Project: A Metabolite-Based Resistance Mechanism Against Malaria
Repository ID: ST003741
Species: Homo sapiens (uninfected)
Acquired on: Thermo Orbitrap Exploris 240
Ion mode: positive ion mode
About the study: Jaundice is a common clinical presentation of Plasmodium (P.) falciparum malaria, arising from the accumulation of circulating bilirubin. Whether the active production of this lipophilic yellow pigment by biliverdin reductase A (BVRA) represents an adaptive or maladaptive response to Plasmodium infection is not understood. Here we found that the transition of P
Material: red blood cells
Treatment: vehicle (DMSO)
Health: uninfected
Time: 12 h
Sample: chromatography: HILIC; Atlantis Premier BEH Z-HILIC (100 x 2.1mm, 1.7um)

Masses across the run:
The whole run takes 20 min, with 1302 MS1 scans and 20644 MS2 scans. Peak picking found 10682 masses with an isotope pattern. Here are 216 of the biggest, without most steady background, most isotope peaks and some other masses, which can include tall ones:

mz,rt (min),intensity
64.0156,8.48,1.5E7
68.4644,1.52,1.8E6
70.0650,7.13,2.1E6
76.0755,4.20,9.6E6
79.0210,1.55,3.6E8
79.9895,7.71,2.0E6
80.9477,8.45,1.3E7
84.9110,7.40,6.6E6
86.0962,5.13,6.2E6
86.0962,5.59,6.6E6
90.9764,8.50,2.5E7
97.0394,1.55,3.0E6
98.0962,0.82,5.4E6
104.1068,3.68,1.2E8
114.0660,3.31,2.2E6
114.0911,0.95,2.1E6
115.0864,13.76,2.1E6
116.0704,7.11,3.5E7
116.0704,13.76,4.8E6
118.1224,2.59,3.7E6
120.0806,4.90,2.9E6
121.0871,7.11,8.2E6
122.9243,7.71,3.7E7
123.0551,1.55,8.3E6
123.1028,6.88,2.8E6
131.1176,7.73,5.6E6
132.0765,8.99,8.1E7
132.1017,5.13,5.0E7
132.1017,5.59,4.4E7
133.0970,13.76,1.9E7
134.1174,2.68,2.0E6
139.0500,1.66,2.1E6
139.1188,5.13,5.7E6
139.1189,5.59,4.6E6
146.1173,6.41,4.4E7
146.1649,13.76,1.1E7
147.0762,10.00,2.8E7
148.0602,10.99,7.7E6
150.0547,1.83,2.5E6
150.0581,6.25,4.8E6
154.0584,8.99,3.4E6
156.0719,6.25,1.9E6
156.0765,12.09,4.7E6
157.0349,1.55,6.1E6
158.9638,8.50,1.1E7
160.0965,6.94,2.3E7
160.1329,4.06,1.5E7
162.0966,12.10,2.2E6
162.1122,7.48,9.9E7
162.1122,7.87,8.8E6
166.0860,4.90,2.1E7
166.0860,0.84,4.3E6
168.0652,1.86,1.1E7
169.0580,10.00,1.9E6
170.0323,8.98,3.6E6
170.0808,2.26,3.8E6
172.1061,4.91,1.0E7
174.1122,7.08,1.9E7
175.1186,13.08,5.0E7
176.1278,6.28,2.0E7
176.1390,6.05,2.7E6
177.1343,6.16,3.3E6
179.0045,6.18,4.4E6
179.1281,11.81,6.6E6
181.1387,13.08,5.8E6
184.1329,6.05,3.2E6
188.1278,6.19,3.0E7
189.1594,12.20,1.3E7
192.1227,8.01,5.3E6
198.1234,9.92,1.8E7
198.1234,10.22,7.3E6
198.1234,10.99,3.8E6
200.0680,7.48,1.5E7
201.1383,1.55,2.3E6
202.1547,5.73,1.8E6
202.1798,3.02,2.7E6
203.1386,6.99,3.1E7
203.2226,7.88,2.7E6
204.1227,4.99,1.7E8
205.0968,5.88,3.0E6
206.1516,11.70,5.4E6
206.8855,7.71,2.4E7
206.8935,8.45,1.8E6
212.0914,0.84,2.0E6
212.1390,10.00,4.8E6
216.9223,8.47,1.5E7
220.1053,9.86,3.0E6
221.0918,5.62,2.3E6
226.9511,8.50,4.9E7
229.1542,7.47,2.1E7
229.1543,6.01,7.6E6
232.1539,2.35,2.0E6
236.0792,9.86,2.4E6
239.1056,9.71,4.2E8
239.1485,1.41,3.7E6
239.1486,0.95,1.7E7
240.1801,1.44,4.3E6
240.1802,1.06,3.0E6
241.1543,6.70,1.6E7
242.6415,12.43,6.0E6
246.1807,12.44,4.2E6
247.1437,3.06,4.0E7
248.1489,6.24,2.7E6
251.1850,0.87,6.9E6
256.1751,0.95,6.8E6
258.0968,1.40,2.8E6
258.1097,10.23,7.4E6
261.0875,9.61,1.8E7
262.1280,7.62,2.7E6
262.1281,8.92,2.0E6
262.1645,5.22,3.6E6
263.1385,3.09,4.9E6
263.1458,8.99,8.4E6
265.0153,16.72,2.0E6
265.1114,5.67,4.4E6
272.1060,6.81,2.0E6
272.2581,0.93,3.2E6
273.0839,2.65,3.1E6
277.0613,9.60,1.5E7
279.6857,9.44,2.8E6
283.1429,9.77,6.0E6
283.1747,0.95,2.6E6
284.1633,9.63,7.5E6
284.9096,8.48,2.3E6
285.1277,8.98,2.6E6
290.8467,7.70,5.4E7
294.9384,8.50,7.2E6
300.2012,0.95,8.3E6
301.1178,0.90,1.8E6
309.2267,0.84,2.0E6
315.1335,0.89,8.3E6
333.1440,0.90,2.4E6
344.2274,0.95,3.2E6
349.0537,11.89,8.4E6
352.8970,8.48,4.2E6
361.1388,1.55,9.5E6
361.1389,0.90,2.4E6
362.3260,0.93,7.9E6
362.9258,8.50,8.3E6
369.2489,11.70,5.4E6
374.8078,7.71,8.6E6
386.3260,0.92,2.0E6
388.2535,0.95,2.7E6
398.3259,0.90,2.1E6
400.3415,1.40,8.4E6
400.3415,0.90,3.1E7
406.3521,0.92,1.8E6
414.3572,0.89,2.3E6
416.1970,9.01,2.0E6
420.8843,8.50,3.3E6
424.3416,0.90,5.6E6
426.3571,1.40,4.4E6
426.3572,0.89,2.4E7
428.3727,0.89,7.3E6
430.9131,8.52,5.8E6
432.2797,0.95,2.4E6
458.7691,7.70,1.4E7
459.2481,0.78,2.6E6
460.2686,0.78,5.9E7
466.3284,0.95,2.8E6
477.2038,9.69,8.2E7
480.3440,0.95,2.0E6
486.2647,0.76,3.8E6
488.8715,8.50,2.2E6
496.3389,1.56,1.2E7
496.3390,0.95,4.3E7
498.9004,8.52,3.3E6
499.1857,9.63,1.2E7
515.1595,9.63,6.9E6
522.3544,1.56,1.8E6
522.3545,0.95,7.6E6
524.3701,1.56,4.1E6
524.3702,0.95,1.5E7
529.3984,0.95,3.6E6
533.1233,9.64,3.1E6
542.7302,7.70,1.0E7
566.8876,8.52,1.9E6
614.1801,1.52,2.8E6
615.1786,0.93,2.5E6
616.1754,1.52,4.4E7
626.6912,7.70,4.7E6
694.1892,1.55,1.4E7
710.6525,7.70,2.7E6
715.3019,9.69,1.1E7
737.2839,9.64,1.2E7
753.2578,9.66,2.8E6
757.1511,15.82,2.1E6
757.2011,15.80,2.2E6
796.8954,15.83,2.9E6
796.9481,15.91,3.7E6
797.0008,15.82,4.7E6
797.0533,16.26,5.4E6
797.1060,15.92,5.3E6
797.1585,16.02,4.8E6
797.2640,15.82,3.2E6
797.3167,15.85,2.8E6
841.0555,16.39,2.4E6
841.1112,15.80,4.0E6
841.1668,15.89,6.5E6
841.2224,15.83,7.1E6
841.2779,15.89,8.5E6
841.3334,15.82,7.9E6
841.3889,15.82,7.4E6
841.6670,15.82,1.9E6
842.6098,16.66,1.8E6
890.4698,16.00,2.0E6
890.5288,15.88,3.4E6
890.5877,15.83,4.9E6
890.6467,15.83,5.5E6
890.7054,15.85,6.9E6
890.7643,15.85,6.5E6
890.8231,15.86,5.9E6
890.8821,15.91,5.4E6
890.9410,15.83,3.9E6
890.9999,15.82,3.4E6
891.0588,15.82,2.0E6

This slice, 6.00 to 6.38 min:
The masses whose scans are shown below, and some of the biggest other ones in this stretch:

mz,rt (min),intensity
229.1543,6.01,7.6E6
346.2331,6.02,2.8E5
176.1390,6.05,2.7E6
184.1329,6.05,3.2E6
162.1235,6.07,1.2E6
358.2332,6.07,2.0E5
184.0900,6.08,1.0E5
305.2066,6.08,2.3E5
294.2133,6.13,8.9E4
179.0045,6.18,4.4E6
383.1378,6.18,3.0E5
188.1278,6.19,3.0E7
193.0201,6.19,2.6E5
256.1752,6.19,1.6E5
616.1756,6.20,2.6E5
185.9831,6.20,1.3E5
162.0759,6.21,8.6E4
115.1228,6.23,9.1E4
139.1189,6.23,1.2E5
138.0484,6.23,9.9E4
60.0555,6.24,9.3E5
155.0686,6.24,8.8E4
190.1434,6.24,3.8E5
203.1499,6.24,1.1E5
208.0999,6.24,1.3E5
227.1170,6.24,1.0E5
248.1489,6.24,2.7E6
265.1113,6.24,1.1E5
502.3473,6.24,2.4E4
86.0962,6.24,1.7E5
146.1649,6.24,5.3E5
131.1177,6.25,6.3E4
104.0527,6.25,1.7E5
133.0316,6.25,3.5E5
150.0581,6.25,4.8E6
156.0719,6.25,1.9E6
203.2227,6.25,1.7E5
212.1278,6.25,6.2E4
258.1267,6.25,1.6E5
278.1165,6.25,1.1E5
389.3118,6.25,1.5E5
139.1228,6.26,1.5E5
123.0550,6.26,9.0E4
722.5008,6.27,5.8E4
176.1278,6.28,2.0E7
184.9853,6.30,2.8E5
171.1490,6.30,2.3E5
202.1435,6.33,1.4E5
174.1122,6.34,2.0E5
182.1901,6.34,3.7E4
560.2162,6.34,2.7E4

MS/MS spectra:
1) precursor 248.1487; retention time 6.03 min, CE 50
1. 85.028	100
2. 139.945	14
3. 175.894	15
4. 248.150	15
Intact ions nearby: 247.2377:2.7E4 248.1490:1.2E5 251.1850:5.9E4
Best ion formula, uncertain: C11H22NO5+. Estimated probability 0.85.
Fragment ions:
85.028 C4H5O2+
248.150 C11H22NO5+ (precursor)

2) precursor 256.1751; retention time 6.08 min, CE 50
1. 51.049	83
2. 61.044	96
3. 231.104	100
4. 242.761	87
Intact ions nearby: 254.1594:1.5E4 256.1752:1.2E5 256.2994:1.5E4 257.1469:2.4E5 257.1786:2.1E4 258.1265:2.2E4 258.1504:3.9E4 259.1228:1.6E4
Best ion formula, uncertain: C10H26NO6+. Another ion of the same compound would help confirm this. Much of the strong signal is not assigned to this ion.

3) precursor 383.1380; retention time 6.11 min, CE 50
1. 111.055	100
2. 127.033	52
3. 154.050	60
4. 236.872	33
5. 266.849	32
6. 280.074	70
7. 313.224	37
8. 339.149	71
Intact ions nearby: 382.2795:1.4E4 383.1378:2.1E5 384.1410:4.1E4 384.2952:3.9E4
Ion C16H23N4O5S+, likely [M+H]+ of C16H22N4O5S; structure open. Estimated probability 0.71. Class: Lactams.
Fragment ions:
111.055 C5H7N2O+
127.033 C5H7N2S+
154.050 C7H8NO3+
280.074 C12H14N3O3S+

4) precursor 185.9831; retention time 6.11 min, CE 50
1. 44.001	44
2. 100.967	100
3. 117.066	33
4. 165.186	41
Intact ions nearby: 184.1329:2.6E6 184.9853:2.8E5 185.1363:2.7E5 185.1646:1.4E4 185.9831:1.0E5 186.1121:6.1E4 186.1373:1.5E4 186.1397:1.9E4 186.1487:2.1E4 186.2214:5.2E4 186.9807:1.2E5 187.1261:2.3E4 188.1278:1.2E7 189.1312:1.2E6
Likely inorganic or metal-containing ion. This scan alone may not settle the call. Estimated probability 0.78. The spectrum may be mixed.

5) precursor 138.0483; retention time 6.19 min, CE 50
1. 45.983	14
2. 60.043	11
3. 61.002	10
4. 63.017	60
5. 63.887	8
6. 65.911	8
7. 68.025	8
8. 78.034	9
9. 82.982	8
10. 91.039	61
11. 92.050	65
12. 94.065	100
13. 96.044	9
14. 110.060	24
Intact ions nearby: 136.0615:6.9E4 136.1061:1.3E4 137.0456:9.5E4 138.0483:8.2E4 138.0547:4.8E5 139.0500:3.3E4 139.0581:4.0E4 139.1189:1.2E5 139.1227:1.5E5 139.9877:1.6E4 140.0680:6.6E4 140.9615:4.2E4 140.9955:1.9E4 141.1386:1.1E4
Mass differences fit C2H5NO2 to 63.017. The spectrum may be mixed.

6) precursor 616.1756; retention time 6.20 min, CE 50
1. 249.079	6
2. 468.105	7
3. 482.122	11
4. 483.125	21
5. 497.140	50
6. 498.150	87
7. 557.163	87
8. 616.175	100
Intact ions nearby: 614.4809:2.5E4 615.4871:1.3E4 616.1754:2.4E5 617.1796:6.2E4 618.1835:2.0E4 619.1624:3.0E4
Ranked ion formulas (unconfirmed): C35H29F3NO4S+ 0.15.

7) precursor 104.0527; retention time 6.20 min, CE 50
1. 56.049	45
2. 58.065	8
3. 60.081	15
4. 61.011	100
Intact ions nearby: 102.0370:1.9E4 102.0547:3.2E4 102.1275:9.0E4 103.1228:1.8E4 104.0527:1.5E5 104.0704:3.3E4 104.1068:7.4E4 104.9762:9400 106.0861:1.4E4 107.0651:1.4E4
The ion is C4H10NS+. Possibly formed in the source. Estimated probability 1.00.
Fragment ions:
56.049 C3H6N+
58.065 C3H8N+
60.081 C3H10N+
61.011 C2H5S+

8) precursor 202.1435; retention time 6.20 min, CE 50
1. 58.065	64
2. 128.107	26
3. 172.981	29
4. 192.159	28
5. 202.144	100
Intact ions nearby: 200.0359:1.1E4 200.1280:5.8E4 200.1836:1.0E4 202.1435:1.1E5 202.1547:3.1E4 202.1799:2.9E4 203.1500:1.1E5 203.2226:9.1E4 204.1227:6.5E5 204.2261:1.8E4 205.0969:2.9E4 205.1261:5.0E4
Ion C10H20NO3+, likely [M+H]+ of C10H19NO3; structure open. Estimated probability 0.81.
Fragment ions:
58.065 C3H8N+
128.107 C7H14NO+
202.144 C10H20NO3+ (precursor)

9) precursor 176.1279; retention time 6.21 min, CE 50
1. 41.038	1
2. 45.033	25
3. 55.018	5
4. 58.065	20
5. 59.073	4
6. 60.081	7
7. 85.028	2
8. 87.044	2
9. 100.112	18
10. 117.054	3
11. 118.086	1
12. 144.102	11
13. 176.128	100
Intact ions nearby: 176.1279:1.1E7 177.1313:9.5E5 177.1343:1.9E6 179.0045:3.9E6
The ion is C8H18NO3+. Estimated probability 0.99.
Fragment ions:
45.033 C2H5O+
55.018 C3H3O+
58.065 C3H8N+
60.081 C3H10N+
85.028 C4H5O2+
87.044 C4H7O2+
100.112 C6H14N+
117.054 C5H9O3+
118.086 C5H12NO2+
144.102 C7H14NO2+
176.128 C8H18NO3+ (precursor)

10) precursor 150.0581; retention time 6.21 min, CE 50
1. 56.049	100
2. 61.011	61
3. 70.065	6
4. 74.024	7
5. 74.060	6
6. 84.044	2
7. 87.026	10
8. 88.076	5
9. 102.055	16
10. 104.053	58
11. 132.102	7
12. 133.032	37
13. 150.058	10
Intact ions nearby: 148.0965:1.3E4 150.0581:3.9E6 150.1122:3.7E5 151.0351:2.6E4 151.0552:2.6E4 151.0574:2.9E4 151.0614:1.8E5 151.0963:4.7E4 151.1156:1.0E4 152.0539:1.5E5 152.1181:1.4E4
Putatively Methionine (C5H11NO2S, [M+H]+): CSCCC(N)C(=O)O Regioisomers cannot be ruled out by MS2. (Carboxylic acids and derivatives).
Fragment ions:
56.049 C3H6N+
61.011 C2H5S+
74.024 C2H4NO2+
74.060 C3H8NO+
84.044 C4H6NO+
87.026 C4H7S+
102.055 C4H8NO2+
104.053 C4H10NS+
133.032 C5H9O2S+
150.058 C5H12NO2S+ (precursor)

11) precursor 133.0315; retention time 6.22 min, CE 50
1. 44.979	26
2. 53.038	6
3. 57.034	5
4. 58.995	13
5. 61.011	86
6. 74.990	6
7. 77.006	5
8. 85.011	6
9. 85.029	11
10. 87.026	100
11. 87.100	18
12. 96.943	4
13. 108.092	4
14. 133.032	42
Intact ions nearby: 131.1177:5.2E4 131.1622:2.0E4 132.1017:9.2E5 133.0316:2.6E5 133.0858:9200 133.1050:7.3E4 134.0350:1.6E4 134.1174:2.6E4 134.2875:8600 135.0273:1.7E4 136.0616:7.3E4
Appears at about the same time as scan 10, and together they fit one molecule, C5H11NO2S, as [M+H]+ there and [M+H-NH3]+ here. So this ion is probably C5H9O2S+.
Fragment ions:
44.979 CHS+
53.038 C4H5+
57.034 C3H5O+
58.995 C2H3S+
61.011 C2H5S+
74.990 C2H3OS+
77.006 C2H5OS+
85.011 C4H5S+
85.029 C4H5O2+
87.026 C4H7S+
133.032 C5H9O2S+ (precursor)

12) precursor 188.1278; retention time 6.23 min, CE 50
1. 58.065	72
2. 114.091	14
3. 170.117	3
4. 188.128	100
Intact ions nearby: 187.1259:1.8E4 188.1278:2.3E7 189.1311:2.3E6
The ion is C9H18NO3+. Estimated probability 0.99.
Fragment ions:
58.065 C3H8N+
114.091 C6H12NO+
170.117 C9H16NO2+
188.128 C9H18NO3+ (precursor)

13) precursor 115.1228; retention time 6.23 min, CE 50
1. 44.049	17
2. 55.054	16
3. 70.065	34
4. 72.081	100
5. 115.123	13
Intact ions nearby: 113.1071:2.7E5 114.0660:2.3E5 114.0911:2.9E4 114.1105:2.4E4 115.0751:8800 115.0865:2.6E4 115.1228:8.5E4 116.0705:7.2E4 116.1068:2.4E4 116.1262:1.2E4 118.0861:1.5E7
Ion C6H15N2+, likely [M+H]+ of C6H14N2; structure open. Estimated probability 0.74.
Fragment ions:
44.049 C2H6N+
55.054 C4H7+
70.065 C4H8N+
72.081 C4H10N+
115.123 C6H15N2+ (precursor)
Possible structures for C6H14N2 [M+H]+ (probability):
2,4,5-trimethylimidazolidine, CC1NC(C)C(C)N1, p=0.05
2-methyl-1,3-diazepane, CC1NCCCCN1, p=0.04
N'-ethenylbutane-1,4-diamine, C=CNCCCCN, p=0.04
2-(aziridin-1-yl)-2-methylpropan-1-amine, CC(C)(CN)N1CC1, p=0.03
not listed, p=0.84

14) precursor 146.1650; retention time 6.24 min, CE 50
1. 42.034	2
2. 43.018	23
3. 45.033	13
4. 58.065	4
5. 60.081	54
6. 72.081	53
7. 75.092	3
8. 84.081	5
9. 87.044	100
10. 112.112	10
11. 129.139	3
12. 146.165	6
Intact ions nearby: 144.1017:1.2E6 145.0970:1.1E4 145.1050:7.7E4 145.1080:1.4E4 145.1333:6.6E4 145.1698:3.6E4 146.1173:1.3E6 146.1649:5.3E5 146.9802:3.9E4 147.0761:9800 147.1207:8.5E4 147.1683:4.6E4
The ion is C7H20N3+. The spectrum may be mixed.

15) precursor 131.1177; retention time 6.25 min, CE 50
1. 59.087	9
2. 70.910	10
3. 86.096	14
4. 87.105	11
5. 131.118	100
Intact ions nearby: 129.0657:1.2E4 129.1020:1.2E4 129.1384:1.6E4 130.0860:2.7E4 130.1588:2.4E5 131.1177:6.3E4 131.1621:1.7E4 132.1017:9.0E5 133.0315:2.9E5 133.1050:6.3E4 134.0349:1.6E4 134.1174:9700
Ion C6H15N2O+, likely [M+H]+ of C6H14N2O; structure open.

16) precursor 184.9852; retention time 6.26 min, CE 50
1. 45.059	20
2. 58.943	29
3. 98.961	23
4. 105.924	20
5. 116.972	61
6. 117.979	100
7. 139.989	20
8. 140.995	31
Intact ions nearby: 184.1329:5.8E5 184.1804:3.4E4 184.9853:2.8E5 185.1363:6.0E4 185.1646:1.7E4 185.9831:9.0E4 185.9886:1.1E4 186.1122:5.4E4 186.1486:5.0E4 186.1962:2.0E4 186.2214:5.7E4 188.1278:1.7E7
Likely inorganic or metal-containing ion. Estimated probability 0.80.

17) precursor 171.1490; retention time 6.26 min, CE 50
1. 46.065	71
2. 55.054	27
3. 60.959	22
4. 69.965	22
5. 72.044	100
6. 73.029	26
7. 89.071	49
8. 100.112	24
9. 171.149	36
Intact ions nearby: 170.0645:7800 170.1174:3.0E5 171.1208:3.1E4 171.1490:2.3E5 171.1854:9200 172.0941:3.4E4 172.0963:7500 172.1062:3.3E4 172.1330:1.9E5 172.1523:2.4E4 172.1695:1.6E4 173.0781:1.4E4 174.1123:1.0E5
Likely 3-Cyclohexyl-1,1-dimethylurea, CN(C)C(=O)NC1CCCCC1 (C9H18N2O, [M+H]+). Estimated probability 0.88. Class: Organic carbonic acids and derivatives.
Fragment ions:
46.065 C2H8N+
55.054 C4H7+
72.044 C3H6NO+
89.071 C3H9N2O+
100.112 C6H14N+ (*NC1CCCCC1)
171.149 C9H19N2O+ (precursor)
Possible structures for C9H18N2O [M+H]+ (probability):
3-Cyclohexyl-1,1-dimethylurea, CN(C)C(=O)NC1CCCCC1, p=0.88
not listed, p=0.12

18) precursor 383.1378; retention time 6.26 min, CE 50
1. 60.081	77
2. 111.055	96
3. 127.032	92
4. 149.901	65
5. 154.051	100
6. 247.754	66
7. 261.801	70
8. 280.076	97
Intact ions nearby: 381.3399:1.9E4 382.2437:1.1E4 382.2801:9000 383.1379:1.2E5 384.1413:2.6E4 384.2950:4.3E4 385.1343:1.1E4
Best ion formula, uncertain: C16H23N4O5S+. This scan alone may not settle the call. Estimated probability 0.77.
Fragment ions:
60.081 C3H10N+
111.055 C5H7N2O+
127.032 C5H7N2S+
280.076 C14H16O4S+•

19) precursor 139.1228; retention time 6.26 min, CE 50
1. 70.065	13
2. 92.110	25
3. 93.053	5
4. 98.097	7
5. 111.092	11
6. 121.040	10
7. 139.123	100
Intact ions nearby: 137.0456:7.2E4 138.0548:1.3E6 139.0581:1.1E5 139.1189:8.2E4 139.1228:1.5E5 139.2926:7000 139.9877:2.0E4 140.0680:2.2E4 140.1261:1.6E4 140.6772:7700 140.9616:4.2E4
The ion is C8H15N2+. The spectrum may be mixed.

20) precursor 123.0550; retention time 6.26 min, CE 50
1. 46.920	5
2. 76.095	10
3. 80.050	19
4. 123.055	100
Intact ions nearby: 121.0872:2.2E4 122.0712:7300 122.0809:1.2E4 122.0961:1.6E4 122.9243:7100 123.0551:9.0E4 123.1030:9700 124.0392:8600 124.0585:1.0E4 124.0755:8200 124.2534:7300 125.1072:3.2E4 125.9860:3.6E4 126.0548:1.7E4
Ion C6H7N2O+, likely [M+H]+ of C6H6N2O; structure open. Estimated probability 0.84.
Fragment ions:
80.050 C5H6N+
123.055 C6H7N2O+ (precursor)
Possible structures for C6H6N2O [M+H]+ (probability):
Nicotinamide, NC(=O)c1cccnc1, p=0.43
Isonicotinamide, NC(=O)c1ccncc1, p=0.11
4H-pyrrolo[1,2-e][1,2,5]oxadiazine, C1=NOc2cccn2C1, p=0.07
not listed, p=0.39

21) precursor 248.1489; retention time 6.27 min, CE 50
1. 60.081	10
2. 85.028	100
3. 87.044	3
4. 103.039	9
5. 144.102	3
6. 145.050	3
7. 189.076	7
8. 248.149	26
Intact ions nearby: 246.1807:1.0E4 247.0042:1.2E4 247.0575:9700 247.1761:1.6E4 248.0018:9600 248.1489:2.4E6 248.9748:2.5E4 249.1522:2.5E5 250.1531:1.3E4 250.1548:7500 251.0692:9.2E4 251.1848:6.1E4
[M+H]+ of CAR 4:0;O, C11H21NO5; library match, given at the level the spectrum supports. Only the carbons, unsaturation and extra oxygens of the chain are known. Class: acylcarnitine.
Fragment ions:
60.081 C3H10N+
85.028 C4H5O2+
103.039 C4H7O3+
144.102 C7H14NO2+
189.076 C8H13O5+
248.149 C11H22NO5+ (precursor)

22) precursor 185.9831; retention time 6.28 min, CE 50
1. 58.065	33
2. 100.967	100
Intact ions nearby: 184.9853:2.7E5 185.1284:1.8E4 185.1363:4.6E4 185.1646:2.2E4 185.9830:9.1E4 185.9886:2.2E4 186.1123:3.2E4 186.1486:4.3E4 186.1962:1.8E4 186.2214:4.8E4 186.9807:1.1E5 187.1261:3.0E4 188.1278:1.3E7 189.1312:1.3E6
Likely inorganic or metal-containing ion. This scan alone may not settle the call. Estimated probability 0.78. The spectrum may be mixed.

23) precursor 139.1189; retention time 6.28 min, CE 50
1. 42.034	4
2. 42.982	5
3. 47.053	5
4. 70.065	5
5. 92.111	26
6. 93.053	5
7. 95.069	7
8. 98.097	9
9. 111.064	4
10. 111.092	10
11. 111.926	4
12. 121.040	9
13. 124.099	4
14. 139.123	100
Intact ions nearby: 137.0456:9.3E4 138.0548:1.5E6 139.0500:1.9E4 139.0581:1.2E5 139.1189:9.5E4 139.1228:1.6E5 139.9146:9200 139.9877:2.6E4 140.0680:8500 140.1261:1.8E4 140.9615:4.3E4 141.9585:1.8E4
Unknown. The spectrum may be mixed.

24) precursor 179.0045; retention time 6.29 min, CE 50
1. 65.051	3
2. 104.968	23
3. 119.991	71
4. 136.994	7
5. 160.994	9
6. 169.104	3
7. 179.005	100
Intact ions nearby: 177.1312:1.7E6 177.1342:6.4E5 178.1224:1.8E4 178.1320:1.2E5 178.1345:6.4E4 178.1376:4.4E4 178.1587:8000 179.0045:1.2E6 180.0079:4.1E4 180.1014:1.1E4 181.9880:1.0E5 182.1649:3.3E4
Mass differences fit H2O to 160.994, C2H2O to 136.994.

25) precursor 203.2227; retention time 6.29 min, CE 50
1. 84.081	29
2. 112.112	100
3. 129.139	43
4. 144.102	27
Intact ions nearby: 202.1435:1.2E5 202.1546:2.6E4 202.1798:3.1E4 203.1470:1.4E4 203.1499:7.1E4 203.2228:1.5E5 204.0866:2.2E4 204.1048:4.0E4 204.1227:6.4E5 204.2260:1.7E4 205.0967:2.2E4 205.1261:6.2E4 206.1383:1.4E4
Ion C10H27N4+, likely [M+H]+ of C10H26N4; structure open. Much of the strong signal is not assigned to this ion.

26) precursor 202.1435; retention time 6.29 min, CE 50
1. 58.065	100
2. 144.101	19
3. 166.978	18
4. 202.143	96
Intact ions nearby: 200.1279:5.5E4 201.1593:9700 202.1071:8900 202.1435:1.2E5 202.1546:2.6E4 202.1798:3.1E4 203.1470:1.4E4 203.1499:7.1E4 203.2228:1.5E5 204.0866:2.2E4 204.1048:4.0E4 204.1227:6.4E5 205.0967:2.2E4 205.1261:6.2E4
The ion is C10H20NO3+. Estimated probability 0.98.
Fragment ions:
58.065 C3H8N+
144.101 C7H14NO2+
202.143 C10H20NO3+ (precursor)

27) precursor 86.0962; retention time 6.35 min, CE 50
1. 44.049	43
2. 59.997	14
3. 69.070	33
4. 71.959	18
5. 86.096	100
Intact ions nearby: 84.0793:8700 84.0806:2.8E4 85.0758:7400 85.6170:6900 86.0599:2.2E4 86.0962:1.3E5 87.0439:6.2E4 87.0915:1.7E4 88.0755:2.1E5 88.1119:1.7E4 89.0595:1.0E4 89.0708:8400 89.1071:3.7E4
The ion is C5H12N+. Possibly formed in the source. Estimated probability 1.00.
Fragment ions:
44.049 C2H6N+
69.070 C5H9+
86.096 C5H12N+ (precursor)

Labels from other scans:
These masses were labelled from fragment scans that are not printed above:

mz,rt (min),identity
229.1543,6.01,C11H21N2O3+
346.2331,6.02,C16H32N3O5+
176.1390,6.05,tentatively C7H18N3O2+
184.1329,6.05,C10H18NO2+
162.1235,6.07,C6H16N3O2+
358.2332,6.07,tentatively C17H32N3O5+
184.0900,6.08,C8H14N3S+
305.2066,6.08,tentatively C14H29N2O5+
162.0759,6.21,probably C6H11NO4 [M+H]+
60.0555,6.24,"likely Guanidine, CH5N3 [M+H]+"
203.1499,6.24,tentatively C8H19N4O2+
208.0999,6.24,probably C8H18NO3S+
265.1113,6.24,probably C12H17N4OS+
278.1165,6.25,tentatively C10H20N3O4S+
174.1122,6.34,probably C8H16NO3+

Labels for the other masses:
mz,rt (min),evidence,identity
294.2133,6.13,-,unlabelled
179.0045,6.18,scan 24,unlabelled
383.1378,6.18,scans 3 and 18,probably C16H22N4O5S [M+H]+
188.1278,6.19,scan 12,C9H18NO3+
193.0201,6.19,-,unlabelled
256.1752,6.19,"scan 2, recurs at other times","tentatively C10H26NO6+ (the spectrum may be mixed) (perhaps background, or a peak's tail)"
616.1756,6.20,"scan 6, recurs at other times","unlabelled (perhaps background, or a peak's tail)"
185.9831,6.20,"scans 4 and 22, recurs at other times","probably an inorganic or metal-containing ion (perhaps background, or a peak's tail)"
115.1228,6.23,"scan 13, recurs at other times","probably C6H14N2 [M+H]+ (perhaps background, or a peak's tail)"
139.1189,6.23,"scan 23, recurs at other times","unlabelled (perhaps background, or a peak's tail)"
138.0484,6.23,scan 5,unlabelled
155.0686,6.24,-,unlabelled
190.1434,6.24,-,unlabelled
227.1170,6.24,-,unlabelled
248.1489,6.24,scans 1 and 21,"putatively CAR 4:0;O, C11H21NO5 [M+H]+"
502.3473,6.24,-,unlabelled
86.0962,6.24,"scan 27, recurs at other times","C5H12N+ (perhaps background, or a peak's tail)"
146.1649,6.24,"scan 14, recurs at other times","probably C7H20N3+ (the spectrum may be mixed) (perhaps background, or a peak's tail)"
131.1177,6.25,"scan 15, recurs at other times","probably C6H14N2O [M+H]+ (perhaps background, or a peak's tail)"
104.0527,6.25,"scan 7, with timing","C4H10NS+, probably an in-source fragment of the molecule that gives 150.0581 (putatively Methionine)"
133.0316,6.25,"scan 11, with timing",probably [M+H-NH3]+ of the molecule that gives 150.0581 (putatively Methionine)
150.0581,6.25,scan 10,"putatively Methionine, C5H11NO2S [M+H]+"
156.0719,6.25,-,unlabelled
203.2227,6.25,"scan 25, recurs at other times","probably C10H26N4 [M+H]+ (the spectrum may be mixed) (perhaps background, or a peak's tail)"
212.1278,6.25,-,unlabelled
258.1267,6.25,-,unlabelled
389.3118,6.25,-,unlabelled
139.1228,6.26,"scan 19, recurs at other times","probably C8H15N2+ (the spectrum may be mixed) (perhaps background, or a peak's tail)"
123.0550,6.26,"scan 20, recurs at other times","probably C6H6N2O [M+H]+ (perhaps background, or a peak's tail)"
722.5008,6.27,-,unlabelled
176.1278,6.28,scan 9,C8H18NO3+
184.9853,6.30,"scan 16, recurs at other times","probably an inorganic or metal-containing ion (perhaps background, or a peak's tail)"
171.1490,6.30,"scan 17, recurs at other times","likely 3-Cyclohexyl-1,1-dimethylurea, C9H18N2O [M+H]+ (perhaps background, or a peak's tail)"
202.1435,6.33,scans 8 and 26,probably C10H19NO3 [M+H]+
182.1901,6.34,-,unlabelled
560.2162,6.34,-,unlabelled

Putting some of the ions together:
- At 6.25 min, 3 masses probably come from one molecule, putatively Methionine (C5H11NO2S): 150.0581 [M+H]+, 133.0316 [M+H-NH3]+ and 104.0527 fragment.